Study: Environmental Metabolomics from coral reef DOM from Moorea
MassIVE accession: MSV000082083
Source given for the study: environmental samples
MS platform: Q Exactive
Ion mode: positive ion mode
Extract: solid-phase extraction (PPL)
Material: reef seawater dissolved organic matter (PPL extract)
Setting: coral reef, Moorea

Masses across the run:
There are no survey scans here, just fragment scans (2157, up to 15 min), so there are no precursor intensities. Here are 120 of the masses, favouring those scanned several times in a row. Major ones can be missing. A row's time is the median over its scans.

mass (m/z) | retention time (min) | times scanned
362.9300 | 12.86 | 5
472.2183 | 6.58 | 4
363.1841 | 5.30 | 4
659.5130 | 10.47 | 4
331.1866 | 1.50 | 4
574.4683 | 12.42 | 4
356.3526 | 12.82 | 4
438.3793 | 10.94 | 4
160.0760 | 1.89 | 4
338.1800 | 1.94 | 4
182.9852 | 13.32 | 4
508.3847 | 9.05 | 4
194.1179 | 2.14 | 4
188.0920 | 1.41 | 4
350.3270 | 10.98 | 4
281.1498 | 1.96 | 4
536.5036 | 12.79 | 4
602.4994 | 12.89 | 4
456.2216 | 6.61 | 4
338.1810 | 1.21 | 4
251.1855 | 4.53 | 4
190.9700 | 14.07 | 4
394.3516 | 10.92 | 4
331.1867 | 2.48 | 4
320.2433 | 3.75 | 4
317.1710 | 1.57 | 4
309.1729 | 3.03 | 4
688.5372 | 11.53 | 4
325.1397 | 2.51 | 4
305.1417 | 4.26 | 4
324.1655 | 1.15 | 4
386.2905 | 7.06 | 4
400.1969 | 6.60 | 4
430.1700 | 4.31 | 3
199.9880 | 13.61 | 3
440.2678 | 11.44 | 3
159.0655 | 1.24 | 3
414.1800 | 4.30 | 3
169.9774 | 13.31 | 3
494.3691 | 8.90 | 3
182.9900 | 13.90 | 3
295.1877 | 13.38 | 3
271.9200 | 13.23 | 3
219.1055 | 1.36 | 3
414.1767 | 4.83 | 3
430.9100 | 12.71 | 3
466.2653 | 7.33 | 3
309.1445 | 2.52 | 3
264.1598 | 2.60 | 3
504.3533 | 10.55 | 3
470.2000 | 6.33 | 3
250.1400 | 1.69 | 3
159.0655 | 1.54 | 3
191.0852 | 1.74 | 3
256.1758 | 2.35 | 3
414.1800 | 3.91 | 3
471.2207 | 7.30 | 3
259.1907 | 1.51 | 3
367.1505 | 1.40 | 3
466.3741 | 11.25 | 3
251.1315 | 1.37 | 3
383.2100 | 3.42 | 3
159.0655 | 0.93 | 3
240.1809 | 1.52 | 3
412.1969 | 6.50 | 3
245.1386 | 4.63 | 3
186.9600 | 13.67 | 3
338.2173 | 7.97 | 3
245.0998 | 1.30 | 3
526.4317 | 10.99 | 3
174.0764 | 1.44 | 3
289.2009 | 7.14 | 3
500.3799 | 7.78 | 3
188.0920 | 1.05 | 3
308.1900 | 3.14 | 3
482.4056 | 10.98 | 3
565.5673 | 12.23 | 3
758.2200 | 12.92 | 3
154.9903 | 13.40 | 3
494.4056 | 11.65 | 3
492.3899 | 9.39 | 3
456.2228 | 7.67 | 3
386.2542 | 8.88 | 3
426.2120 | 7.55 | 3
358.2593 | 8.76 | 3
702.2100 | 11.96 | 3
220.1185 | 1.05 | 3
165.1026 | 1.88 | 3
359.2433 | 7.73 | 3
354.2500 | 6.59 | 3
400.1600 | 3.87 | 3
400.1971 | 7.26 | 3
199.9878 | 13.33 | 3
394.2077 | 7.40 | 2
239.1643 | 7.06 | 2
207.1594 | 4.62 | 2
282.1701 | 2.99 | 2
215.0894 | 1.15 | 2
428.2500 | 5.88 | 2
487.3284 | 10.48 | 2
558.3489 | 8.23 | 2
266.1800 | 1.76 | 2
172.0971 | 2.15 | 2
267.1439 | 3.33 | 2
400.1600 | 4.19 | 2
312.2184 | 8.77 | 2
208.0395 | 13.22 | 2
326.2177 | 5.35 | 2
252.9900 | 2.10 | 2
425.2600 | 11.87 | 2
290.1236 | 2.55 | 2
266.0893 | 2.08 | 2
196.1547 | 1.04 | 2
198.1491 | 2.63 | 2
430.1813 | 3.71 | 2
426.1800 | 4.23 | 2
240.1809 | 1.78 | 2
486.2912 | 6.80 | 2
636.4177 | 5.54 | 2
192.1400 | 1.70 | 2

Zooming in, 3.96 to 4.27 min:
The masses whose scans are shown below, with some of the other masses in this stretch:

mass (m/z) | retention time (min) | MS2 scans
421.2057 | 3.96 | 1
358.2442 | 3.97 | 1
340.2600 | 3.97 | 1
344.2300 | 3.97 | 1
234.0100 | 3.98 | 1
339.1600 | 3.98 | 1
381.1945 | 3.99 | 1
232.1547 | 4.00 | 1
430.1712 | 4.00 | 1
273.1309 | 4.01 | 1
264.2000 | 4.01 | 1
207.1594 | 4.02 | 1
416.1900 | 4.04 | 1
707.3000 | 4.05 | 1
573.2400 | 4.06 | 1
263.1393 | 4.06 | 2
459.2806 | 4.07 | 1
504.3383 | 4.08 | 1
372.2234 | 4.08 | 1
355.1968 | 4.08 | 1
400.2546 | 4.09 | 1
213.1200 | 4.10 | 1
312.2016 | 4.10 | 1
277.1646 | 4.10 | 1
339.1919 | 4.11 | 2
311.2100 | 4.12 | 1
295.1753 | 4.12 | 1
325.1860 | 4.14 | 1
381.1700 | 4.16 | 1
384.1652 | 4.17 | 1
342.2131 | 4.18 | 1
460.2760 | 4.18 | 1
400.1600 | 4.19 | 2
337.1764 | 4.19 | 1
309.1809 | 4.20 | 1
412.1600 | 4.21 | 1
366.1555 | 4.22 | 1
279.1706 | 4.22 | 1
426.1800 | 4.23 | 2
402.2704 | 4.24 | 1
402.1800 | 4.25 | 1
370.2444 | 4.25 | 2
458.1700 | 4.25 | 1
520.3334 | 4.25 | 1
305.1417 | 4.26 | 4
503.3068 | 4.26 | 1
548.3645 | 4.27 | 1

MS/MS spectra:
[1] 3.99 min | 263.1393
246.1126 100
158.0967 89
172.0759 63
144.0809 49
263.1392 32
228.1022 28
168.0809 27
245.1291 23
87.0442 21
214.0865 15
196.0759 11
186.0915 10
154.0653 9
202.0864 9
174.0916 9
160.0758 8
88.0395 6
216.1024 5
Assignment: The ion is C14H19N2O3+. (p = 1.00).
Annotated peaks: m/z 263.1392 precursor | m/z 246.1126 C14H16NO3+ (loss of NH3) | m/z 245.1291 C14H17N2O2+ (loss of H2O) | m/z 228.1022 C14H14NO2+ (loss of H2O + NH3) | m/z 216.1024 C13H14NO2+ (loss of CH5NO) | m/z 214.0865 C13H12NO2+ | m/z 202.0864 C12H12NO2+ (loss of C2H7NO) | m/z 196.0759 C13H10NO+ | m/z 186.0915 C12H12NO+ (loss of C2H7NO2) | m/z 174.0916 C11H12NO+ (loss of C3H7NO2) | m/z 172.0759 C11H10NO+ (loss of C3H9NO2) | m/z 168.0809 C12H10N+ | m/z 160.0758 C10H10NO+ | m/z 158.0967 C11H12N+ | m/z 154.0653 C11H8N+ | m/z 144.0809 C10H10N+ | m/z 88.0395 C3H6NO2+ | m/z 87.0442 C4H7O2+

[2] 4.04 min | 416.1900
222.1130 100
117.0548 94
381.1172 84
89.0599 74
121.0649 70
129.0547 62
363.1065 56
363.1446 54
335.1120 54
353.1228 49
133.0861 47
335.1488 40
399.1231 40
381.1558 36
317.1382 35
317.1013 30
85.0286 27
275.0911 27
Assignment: The ion is C19H30NO9+. (p = 0.91).
Annotated peaks: m/z 381.1558 C19H25O8+ (loss of H2O + NH3) | m/z 363.1446 C19H23O7+ (loss of 2 H2O + NH3) | m/z 353.1228 C17H21O8+ | m/z 335.1488 C18H23O6+ | m/z 335.1120 C17H19O7+ | m/z 317.1382 C18H21O5+ | m/z 317.1013 C17H17O6+ | m/z 222.1130 C12H16NO3+ | m/z 133.0861 C6H13O3+ | m/z 129.0547 C6H9O3+ | m/z 121.0649 C8H9O+ | m/z 117.0548 C5H9O3+ | m/z 89.0599 C4H9O2+ | m/z 85.0286 C4H5O2+

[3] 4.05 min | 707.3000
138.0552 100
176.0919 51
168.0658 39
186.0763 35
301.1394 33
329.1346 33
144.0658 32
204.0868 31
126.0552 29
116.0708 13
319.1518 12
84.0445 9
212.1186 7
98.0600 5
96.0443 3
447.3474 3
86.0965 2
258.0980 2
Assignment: Level 3: related to the [M+H]+ ion of (NAG)(anNAM)-Ae, CC(=O)NC1C(OC2C3COC(O3)C(NC(C)=O)C2OC(C)C(=O)NC(C)C(=O)NC(CCC(=O)O)C(=O)O)OC(CO)C(O)C1O, with +C2H4 (+28.0313 Da). 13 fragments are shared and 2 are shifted. Formula C29H46N4O16, [M+H]+.
Annotated peaks: m/z 329.1346 C14H21N2O7+ | m/z 319.1518 C16H21N3O4+• | m/z 301.1394 C13H21N2O6+ | m/z 258.0980 C11H16NO6+ | m/z 204.0868 C8H14NO5+ | m/z 186.0763 C8H12NO4+ | m/z 176.0919 C7H14NO4+ | m/z 168.0658 C8H10NO3+ | m/z 144.0658 C6H10NO3+ | m/z 138.0552 C7H8NO2+ | m/z 126.0552 C6H8NO2+ | m/z 116.0708 C5H10NO2+ | m/z 98.0600 C5H8NO+ | m/z 96.0443 C5H6NO+ | m/z 84.0445 C4H6NO+

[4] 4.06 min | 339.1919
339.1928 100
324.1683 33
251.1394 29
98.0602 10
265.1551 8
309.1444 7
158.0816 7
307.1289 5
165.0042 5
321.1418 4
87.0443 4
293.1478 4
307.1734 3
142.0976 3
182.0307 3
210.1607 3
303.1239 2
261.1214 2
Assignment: Tentative composition C17H27N2O5+. (p = 0.79).
Annotated peaks: m/z 339.1928 precursor | m/z 324.1683 C16H24N2O5+• | m/z 309.1444 C15H21N2O5+ (loss of C2H6) | m/z 265.1551 C14H21N2O3+ (loss of C3H6O2) | m/z 251.1394 C13H19N2O3+ (loss of C4H8O2) | m/z 158.0816 C7H12NO3+ | m/z 98.0602 C5H8NO+ | m/z 87.0443 C4H7O2+

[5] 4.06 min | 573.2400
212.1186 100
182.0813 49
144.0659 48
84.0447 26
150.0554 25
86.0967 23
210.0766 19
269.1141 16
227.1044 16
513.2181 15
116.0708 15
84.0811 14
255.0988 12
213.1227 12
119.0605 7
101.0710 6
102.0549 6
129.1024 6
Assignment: Neutral losses: C2H4O2 to 513.2181. Small ions: 144.0659 C6H10NO3+, 129.1024 C6H13N2O+, 119.0605 C7H7N2+, 116.0708 C5H10NO2+, 102.0549 C4H8NO2+, 101.0710 C4H9N2O+, 86.0967 C5H12N+, 84.0811 C5H10N+, 84.0447 C4H6NO+. Often a marker: 86.0967 (leucine or isoleucine immonium), 84.0447 (glutamate or glutamine fragment); isomers are possible.

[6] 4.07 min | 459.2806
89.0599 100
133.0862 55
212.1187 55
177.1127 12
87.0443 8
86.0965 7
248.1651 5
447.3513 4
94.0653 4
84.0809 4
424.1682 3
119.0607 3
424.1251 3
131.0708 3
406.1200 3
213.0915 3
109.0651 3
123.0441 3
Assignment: [M+H]+ of C20H42O11, probably decaethylene glycol, OCCOCCOCCOCCOCCOCCOCCOCCOCCOCCO. (p = 0.72). Likely class: Organooxygen compounds.
Annotated peaks: m/z 177.1127 C8H17O4+ (piece *CCOCCOCCOCCO) | m/z 133.0862 C6H13O3+ (piece *CCOCCOCCO) | m/z 89.0599 C4H9O2+ (piece *CCOCCO) | m/z 87.0443 C4H7O2+
Chance of each structure for C20H42O11 [M+H]+: 0.72 decaethylene glycol, OCCOCCOCCOCCOCCOCCOCCOCCOCCOCCO | 0.28 not listed

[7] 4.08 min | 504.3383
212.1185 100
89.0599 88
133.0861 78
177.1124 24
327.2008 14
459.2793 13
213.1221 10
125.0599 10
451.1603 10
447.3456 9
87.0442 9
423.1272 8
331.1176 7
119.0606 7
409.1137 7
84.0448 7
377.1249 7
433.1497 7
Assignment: Tentative composition C22H50NO11+. (p = 0.58).
Annotated peaks: m/z 459.2793 C20H43O11+ (loss of C2H7N) | m/z 327.2008 C14H31O8+ | m/z 177.1124 C8H17O4+ | m/z 133.0861 C6H13O3+ | m/z 125.0599 C7H9O2+ | m/z 89.0599 C4H9O2+ | m/z 87.0442 C4H7O2+
Chance of each structure for C22H46O11 [M+NH4]+: 0.24 CCOCCOCCOCCOCCOCCOCCOCCOCCOCCOCCO | 0.76 not listed

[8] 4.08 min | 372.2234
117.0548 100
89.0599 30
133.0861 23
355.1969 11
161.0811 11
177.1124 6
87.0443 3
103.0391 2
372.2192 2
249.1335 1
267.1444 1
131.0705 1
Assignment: [M+NH4]+ of C15H30O9, probably COC(=O)COCCOCCOCCOCCOCCOCCO. (p = 0.73). Likely class: Carboxylic acids and derivatives.
Annotated peaks: m/z 372.2192 precursor | m/z 355.1969 C15H31O9+ (loss of NH3) | m/z 177.1124 C8H17O4+ (piece *CCOCCOCCOCCO) | m/z 161.0811 C7H13O4+ | m/z 133.0861 C6H13O3+ (piece *CCOCCOCCO) | m/z 117.0548 C5H9O3+ | m/z 89.0599 C4H9O2+ (piece *CCOCCO)
Chance of each structure for C15H30O9 [M+NH4]+: 0.73 COC(=O)COCCOCCOCCOCCOCCOCCO | 0.05 O=C(O)CCOCCOCCOCCOCCOCCOCCO | 0.22 not listed

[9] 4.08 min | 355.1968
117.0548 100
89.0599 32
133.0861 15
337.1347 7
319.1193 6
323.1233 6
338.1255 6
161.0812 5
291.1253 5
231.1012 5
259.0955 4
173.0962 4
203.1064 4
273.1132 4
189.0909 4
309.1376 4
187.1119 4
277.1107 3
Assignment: Comes out with scan 8, and the two masses fit one molecule, C15H30O9, as [M+NH4]+ there and [M+H]+ here. [M+H]+ of C15H30O9; a weak lead is COC(=O)COCCOCCOCCOCCOCCOCCO or something close to it. (p = 0.51). Likely class: Carboxylic acids and derivatives.
Annotated peaks: m/z 161.0812 C7H13O4+ | m/z 133.0861 C6H13O3+ | m/z 117.0548 C5H9O3+ | m/z 89.0599 C4H9O2+
Chance of each structure for C15H30O9 [M+H]+: 0.27 COC(=O)COCCOCCOCCOCCOCCOCCO | 0.73 not listed

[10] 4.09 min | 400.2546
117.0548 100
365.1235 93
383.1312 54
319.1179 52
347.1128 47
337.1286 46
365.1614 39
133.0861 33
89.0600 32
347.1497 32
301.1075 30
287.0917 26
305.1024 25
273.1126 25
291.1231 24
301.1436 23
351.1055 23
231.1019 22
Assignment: C17H38NO9+; most likely C17H34O9 as [M+NH4]+. No structure assigned. Much of the strong signal is not assigned to this ion.

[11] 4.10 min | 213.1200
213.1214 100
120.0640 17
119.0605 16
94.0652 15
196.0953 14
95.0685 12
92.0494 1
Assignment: Not annotated.

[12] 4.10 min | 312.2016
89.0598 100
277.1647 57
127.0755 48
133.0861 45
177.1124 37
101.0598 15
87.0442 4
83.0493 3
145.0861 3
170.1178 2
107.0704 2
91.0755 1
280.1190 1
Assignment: C13H30NO7+; most likely C13H26O7 as [M+NH4]+. No structure assigned. (p = 0.78).
Annotated peaks: m/z 277.1647 C13H25O6+ (loss of H2O + NH3) | m/z 177.1124 C8H17O4+ | m/z 133.0861 C6H13O3+ | m/z 127.0755 C7H11O2+ | m/z 101.0598 C5H9O2+ | m/z 89.0598 C4H9O2+

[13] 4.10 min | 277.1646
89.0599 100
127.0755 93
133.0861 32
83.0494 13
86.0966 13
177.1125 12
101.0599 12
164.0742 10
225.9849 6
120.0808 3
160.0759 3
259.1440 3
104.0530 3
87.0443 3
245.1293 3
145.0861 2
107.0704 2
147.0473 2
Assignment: Elutes with scan 12, and together they fit one molecule, C13H26O7, as [M+NH4]+ there and [M+H-H2O]+ here. Without that clue: Small ions: 133.0861 C6H13O3+, 127.0755 C7H11O2+, 101.0599 C5H9O2+, 89.0599 C4H9O2+, 86.0966 C5H12N+, 83.0494 C5H7O+. Often a marker: 133.0861 (polyethylene glycol unit), 89.0599 (polyethylene glycol unit); isomers are possible.

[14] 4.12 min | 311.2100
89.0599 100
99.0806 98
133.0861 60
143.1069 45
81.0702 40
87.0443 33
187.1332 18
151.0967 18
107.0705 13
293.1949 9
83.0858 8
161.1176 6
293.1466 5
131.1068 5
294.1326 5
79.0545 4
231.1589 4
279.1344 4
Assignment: Small ions: 161.1176 C8H17O3+, 133.0861 C6H13O3+, 131.1068 C7H15O2+, 107.0705 C4H11O3+, 99.0806 C6H11O+, 89.0599 C4H9O2+, 87.0443 C4H7O2+, 83.0858 C6H11+, 81.0702 C6H9+. Often a marker: 133.0861 (polyethylene glycol unit), 89.0599 (polyethylene glycol unit); isomers are possible.

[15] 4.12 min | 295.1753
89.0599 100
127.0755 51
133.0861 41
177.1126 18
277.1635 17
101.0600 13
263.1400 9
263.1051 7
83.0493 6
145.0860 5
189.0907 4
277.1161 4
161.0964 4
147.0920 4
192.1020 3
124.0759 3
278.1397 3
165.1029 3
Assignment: Elutes with scan 12, and together they fit one molecule, C13H26O7, as [M+NH4]+ there and [M+H]+ here. So this ion is probably C13H27O7+.
Annotated peaks: m/z 177.1126 C8H17O4+ | m/z 145.0860 C7H13O3+ | m/z 133.0861 C6H13O3+ | m/z 127.0755 C7H11O2+ | m/z 101.0600 C5H9O2+ | m/z 89.0599 C4H9O2+ | m/z 83.0493 C5H7O+

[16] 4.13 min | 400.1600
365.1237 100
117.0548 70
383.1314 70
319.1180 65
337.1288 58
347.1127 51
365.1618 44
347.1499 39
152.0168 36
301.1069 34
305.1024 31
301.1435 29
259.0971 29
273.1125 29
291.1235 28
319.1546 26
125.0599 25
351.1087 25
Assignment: C18H26NO9+; most likely C18H22O9 as [M+NH4]+. No structure assigned. (p = 0.96).
Annotated peaks: m/z 365.1237 C18H21O8+ (loss of H2O + NH3) | m/z 351.1087 C17H19O8+ | m/z 347.1127 C18H19O7+ (loss of 2 H2O + NH3) | m/z 337.1288 C17H21O7+ (loss of CH5NO2) | m/z 319.1180 C17H19O6+ | m/z 305.1024 C16H17O6+ | m/z 301.1069 C17H17O5+ | m/z 291.1235 C16H19O5+ | m/z 273.1125 C16H17O4+ | m/z 259.0971 C15H15O4+ | m/z 125.0599 C7H9O2+ | m/z 117.0548 C5H9O3+

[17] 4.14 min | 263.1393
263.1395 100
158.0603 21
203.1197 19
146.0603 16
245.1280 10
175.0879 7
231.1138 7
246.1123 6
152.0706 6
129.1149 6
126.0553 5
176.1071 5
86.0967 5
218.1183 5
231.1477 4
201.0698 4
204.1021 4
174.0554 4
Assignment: C14H19N2O3+; most likely C14H18N2O3 as [M+H]+. No structure assigned. A better scan would help confirm this. (p = 0.78).
Annotated peaks: m/z 263.1395 precursor | m/z 246.1123 C14H16NO3+ (loss of NH3) | m/z 245.1280 C14H17N2O2+ (loss of H2O) | m/z 231.1138 C13H15N2O2+ (loss of CH4O) | m/z 218.1183 C13H16NO2+ (loss of CH3NO) | m/z 204.1021 C12H14NO2+ (loss of C2H5NO) | m/z 176.1071 C11H14NO+ (loss of C3H5NO2) | m/z 174.0554 C10H8NO2+ (loss of C4H11NO) | m/z 158.0603 C10H8NO+ | m/z 152.0706 C8H10NO2+ | m/z 146.0603 C9H8NO+ | m/z 126.0553 C6H8NO2+ | m/z 86.0967 C5H12N+

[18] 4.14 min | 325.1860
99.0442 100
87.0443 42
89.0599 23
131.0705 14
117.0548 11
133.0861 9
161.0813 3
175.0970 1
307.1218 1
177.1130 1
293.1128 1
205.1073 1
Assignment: The ion is C14H29O8+. (p = 0.98).
Annotated peaks: m/z 133.0861 C6H13O3+ | m/z 131.0705 C6H11O3+ | m/z 117.0548 C5H9O3+ | m/z 99.0442 C5H7O2+ | m/z 89.0599 C4H9O2+ | m/z 87.0443 C4H7O2+

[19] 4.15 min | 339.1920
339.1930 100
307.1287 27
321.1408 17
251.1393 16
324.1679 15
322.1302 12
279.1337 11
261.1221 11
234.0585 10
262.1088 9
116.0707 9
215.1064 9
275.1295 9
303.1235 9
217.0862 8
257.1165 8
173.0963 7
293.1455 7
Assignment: Reads as metal adduct ion. (p = 0.58)

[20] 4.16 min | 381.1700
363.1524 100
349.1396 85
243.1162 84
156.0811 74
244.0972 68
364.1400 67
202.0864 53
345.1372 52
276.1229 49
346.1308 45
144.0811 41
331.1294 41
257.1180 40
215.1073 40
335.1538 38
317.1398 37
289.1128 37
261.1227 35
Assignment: Reads as calcium adduct ion (CaC17H29N2O5+). (p = 0.67)

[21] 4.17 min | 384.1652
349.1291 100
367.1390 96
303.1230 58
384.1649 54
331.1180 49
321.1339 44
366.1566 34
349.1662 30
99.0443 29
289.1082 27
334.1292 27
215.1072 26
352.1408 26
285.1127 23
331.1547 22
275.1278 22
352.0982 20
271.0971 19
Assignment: The ion is C18H26NO8+. (p = 1.00).
Annotated peaks: m/z 384.1649 precursor | m/z 367.1390 C18H23O8+ (loss of NH3) | m/z 366.1566 C18H24NO7+ (loss of H2O) | m/z 352.1408 C17H22NO7+ (loss of CH4O) | m/z 349.1291 C18H21O7+ (loss of H2O + NH3) | m/z 334.1292 C17H20NO6+ | m/z 331.1180 C18H19O6+ (loss of 2 H2O + NH3) | m/z 321.1339 C17H21O6+ (loss of CH5NO2) | m/z 303.1230 C17H19O5+ | m/z 289.1082 C16H17O5+ | m/z 285.1127 C17H17O4+ | m/z 275.1278 C16H19O4+ | m/z 271.0971 C16H15O4+ | m/z 215.1072 C14H15O2+ | m/z 99.0443 C5H7O2+

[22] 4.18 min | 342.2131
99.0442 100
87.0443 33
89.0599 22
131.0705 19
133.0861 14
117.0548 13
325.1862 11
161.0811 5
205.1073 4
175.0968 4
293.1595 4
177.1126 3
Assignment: C14H32NO8+; most likely C14H28O8 as [M+NH4]+. No structure assigned. (p = 0.99).
Annotated peaks: m/z 325.1862 C14H29O8+ (loss of NH3) | m/z 161.0811 C7H13O4+ | m/z 133.0861 C6H13O3+ | m/z 131.0705 C6H11O3+ | m/z 117.0548 C5H9O3+ | m/z 99.0442 C5H7O2+ | m/z 89.0599 C4H9O2+ | m/z 87.0443 C4H7O2+
Chance of each structure for C14H28O8 [M+NH4]+: 0.23 COC(=O)CCOCCOCCOCCOCCOCCO | 0.77 not listed

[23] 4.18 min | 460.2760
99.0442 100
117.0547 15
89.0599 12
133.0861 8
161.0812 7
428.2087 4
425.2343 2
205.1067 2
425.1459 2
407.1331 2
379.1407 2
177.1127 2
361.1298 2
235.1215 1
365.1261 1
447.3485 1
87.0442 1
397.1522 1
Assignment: C19H42NO11+; most likely C19H38O11 as [M+NH4]+. No structure assigned. (p = 0.88).
Annotated peaks: m/z 161.0812 C7H13O4+ | m/z 133.0861 C6H13O3+ | m/z 117.0547 C5H9O3+ | m/z 99.0442 C5H7O2+ | m/z 89.0599 C4H9O2+

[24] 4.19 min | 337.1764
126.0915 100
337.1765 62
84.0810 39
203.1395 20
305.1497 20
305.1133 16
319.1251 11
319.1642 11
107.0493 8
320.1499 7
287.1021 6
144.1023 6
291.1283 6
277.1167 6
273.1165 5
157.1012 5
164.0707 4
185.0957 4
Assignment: C17H25N2O5+; most likely C17H24N2O5 as [M+H]+. No structure assigned. (p = 0.88). Likely class: Carboxylic acids and derivatives.
Annotated peaks: m/z 337.1765 precursor | m/z 320.1499 C17H22NO5+ (loss of NH3) | m/z 305.1497 C16H21N2O4+ (loss of CH4O) | m/z 203.1395 C9H19N2O3+ | m/z 185.0957 C13H13O+ | m/z 164.0707 C9H10NO2+ | m/z 157.1012 C12H13+ | m/z 144.1023 C7H14NO2+ | m/z 126.0915 C7H12NO+ | m/z 107.0493 C7H7O+ | m/z 84.0810 C5H10N+

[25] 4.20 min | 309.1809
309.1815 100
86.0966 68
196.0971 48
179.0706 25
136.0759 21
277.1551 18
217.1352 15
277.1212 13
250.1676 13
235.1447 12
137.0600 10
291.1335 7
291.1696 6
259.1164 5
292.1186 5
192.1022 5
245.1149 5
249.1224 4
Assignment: C16H25N2O4+; most likely C16H24N2O4 as [M+H]+. No structure assigned. (p = 0.96). Likely class: Carboxylic acids and derivatives.
Annotated peaks: m/z 309.1815 precursor | m/z 291.1696 C16H23N2O3+ (loss of H2O) | m/z 277.1551 C15H21N2O3+ (loss of CH4O) | m/z 250.1676 C14H22N2O2+• | m/z 235.1447 C13H19N2O2+ (loss of C3H6O2) | m/z 196.0971 C10H14NO3+ | m/z 192.1022 C11H14NO2+ | m/z 179.0706 C10H11O3+ | m/z 137.0600 C8H9O2+ | m/z 136.0759 C8H10NO+ | m/z 86.0966 C5H12N+
Chance of each structure for C16H24N2O4 [M+H]+: 0.18 COC(=O)C(Cc1ccc(O)cc1)NC(=O)C(N)CC(C)C | 0.82 not listed

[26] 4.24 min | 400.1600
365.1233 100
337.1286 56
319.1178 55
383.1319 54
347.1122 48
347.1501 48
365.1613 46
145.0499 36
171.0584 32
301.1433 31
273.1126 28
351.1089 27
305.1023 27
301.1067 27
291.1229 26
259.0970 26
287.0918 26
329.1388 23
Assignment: C18H26NO9+; most likely C18H22O9 as [M+NH4]+. No structure assigned. (p = 0.96).
Annotated peaks: m/z 365.1233 C18H21O8+ (loss of H2O + NH3) | m/z 351.1089 C17H19O8+ | m/z 347.1122 C18H19O7+ (loss of 2 H2O + NH3) | m/z 337.1286 C17H21O7+ (loss of CH5NO2) | m/z 319.1178 C17H19O6+ | m/z 305.1023 C16H17O6+ | m/z 301.1067 C17H17O5+ | m/z 291.1229 C16H19O5+ | m/z 287.0918 C16H15O5+ | m/z 273.1126 C16H17O4+ | m/z 259.0970 C15H15O4+ | m/z 145.0499 C6H9O4+

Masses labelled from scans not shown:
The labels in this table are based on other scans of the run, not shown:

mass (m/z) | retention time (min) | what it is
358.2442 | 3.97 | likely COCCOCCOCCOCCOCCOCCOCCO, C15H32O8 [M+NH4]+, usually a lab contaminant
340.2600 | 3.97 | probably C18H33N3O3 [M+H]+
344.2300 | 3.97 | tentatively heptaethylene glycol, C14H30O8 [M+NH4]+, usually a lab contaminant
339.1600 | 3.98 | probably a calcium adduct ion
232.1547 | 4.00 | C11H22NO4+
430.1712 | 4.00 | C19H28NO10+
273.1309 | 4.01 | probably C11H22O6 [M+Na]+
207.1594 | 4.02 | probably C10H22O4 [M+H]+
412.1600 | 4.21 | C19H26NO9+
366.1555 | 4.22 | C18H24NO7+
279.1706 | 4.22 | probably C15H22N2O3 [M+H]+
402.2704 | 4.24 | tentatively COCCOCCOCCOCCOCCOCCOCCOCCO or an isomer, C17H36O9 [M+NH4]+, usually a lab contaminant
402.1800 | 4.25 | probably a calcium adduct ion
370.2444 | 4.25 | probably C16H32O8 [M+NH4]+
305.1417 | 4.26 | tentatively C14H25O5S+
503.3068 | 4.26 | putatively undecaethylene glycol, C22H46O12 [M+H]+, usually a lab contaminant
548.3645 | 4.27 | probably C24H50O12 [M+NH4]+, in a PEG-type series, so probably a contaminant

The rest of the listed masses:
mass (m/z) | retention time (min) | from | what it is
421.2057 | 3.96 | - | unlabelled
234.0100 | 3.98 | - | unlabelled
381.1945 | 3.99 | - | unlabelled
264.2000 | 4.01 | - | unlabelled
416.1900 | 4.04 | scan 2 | C19H30NO9+
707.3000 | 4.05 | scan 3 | probably C29H46N4O16 [M+H]+
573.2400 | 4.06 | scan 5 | unlabelled
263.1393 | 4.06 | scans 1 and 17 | probably C14H18N2O3 [M+H]+
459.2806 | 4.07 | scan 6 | likely decaethylene glycol, C20H42O11 [M+H]+, usually a lab contaminant
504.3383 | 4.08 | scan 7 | tentatively C22H50NO11+, in a PEG-type series, so probably a contaminant
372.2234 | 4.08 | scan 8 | likely COC(=O)COCCOCCOCCOCCOCCOCCO, C15H30O9 [M+NH4]+, usually a lab contaminant
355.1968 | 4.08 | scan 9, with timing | probably [M+H]+ of the molecule that gives 372.2234 (likely COC(=O)COCCOCCOCCOCCOCCOCCO), usually a lab contaminant
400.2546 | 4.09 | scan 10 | probably C17H34O9 [M+NH4]+ (the spectrum may be mixed), in a PEG-type series, so probably a contaminant
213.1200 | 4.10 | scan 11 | unlabelled
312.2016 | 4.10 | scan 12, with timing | probably [M+NH4]+ of the molecule that gives 295.1753 (C13H26O7)
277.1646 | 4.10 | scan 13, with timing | probably [M+H-H2O]+ of the molecule that gives 295.1753 (C13H26O7)
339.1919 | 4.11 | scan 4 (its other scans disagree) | tentatively C17H27N2O5+
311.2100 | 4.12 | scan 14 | unlabelled
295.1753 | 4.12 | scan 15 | probably C13H26O7 [M+H]+
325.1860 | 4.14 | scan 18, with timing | probably [M+H]+ of the molecule that gives 342.2131 (C14H28O8), in a PEG-type series, so probably a contaminant
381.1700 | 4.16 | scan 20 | probably a calcium adduct ion
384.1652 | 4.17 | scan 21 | C18H26NO8+
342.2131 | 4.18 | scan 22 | probably C14H28O8 [M+NH4]+, in a PEG-type series, so probably a contaminant
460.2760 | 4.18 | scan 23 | probably C19H38O11 [M+NH4]+, in a PEG-type series, so probably a contaminant
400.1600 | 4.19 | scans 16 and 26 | probably C18H22O9 [M+NH4]+
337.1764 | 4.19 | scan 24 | probably C17H24N2O5 [M+H]+
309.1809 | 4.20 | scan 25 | probably C16H24N2O4 [M+H]+
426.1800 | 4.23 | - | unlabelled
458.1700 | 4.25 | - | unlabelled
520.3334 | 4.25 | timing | probably [M+NH4]+ of the molecule that gives 503.3068 (putatively undecaethylene glycol), usually a lab contaminant

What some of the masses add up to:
- At 4.08 min, 2 masses probably come from one molecule, likely COC(=O)COCCOCCOCCOCCOCCOCCO (C15H30O9), usually a lab contaminant: 372.2234 [M+NH4]+ and 355.1968 [M+H]+.
- At 4.12 min, 3 masses probably come from one molecule, C13H26O7: 295.1753 [M+H]+, 312.2016 [M+NH4]+ and 277.1646 [M+H-H2O]+.
- At 4.18 min, 2 masses probably come from one molecule, C14H28O8, in a PEG-type series, so probably a contaminant: 342.2131 [M+NH4]+ and 325.1860 [M+H]+.
- At 4.26 min, 2 masses probably come from one molecule, putatively undecaethylene glycol (C22H46O12), usually a lab contaminant: 503.3068 [M+H]+ and 520.3334 [M+NH4]+.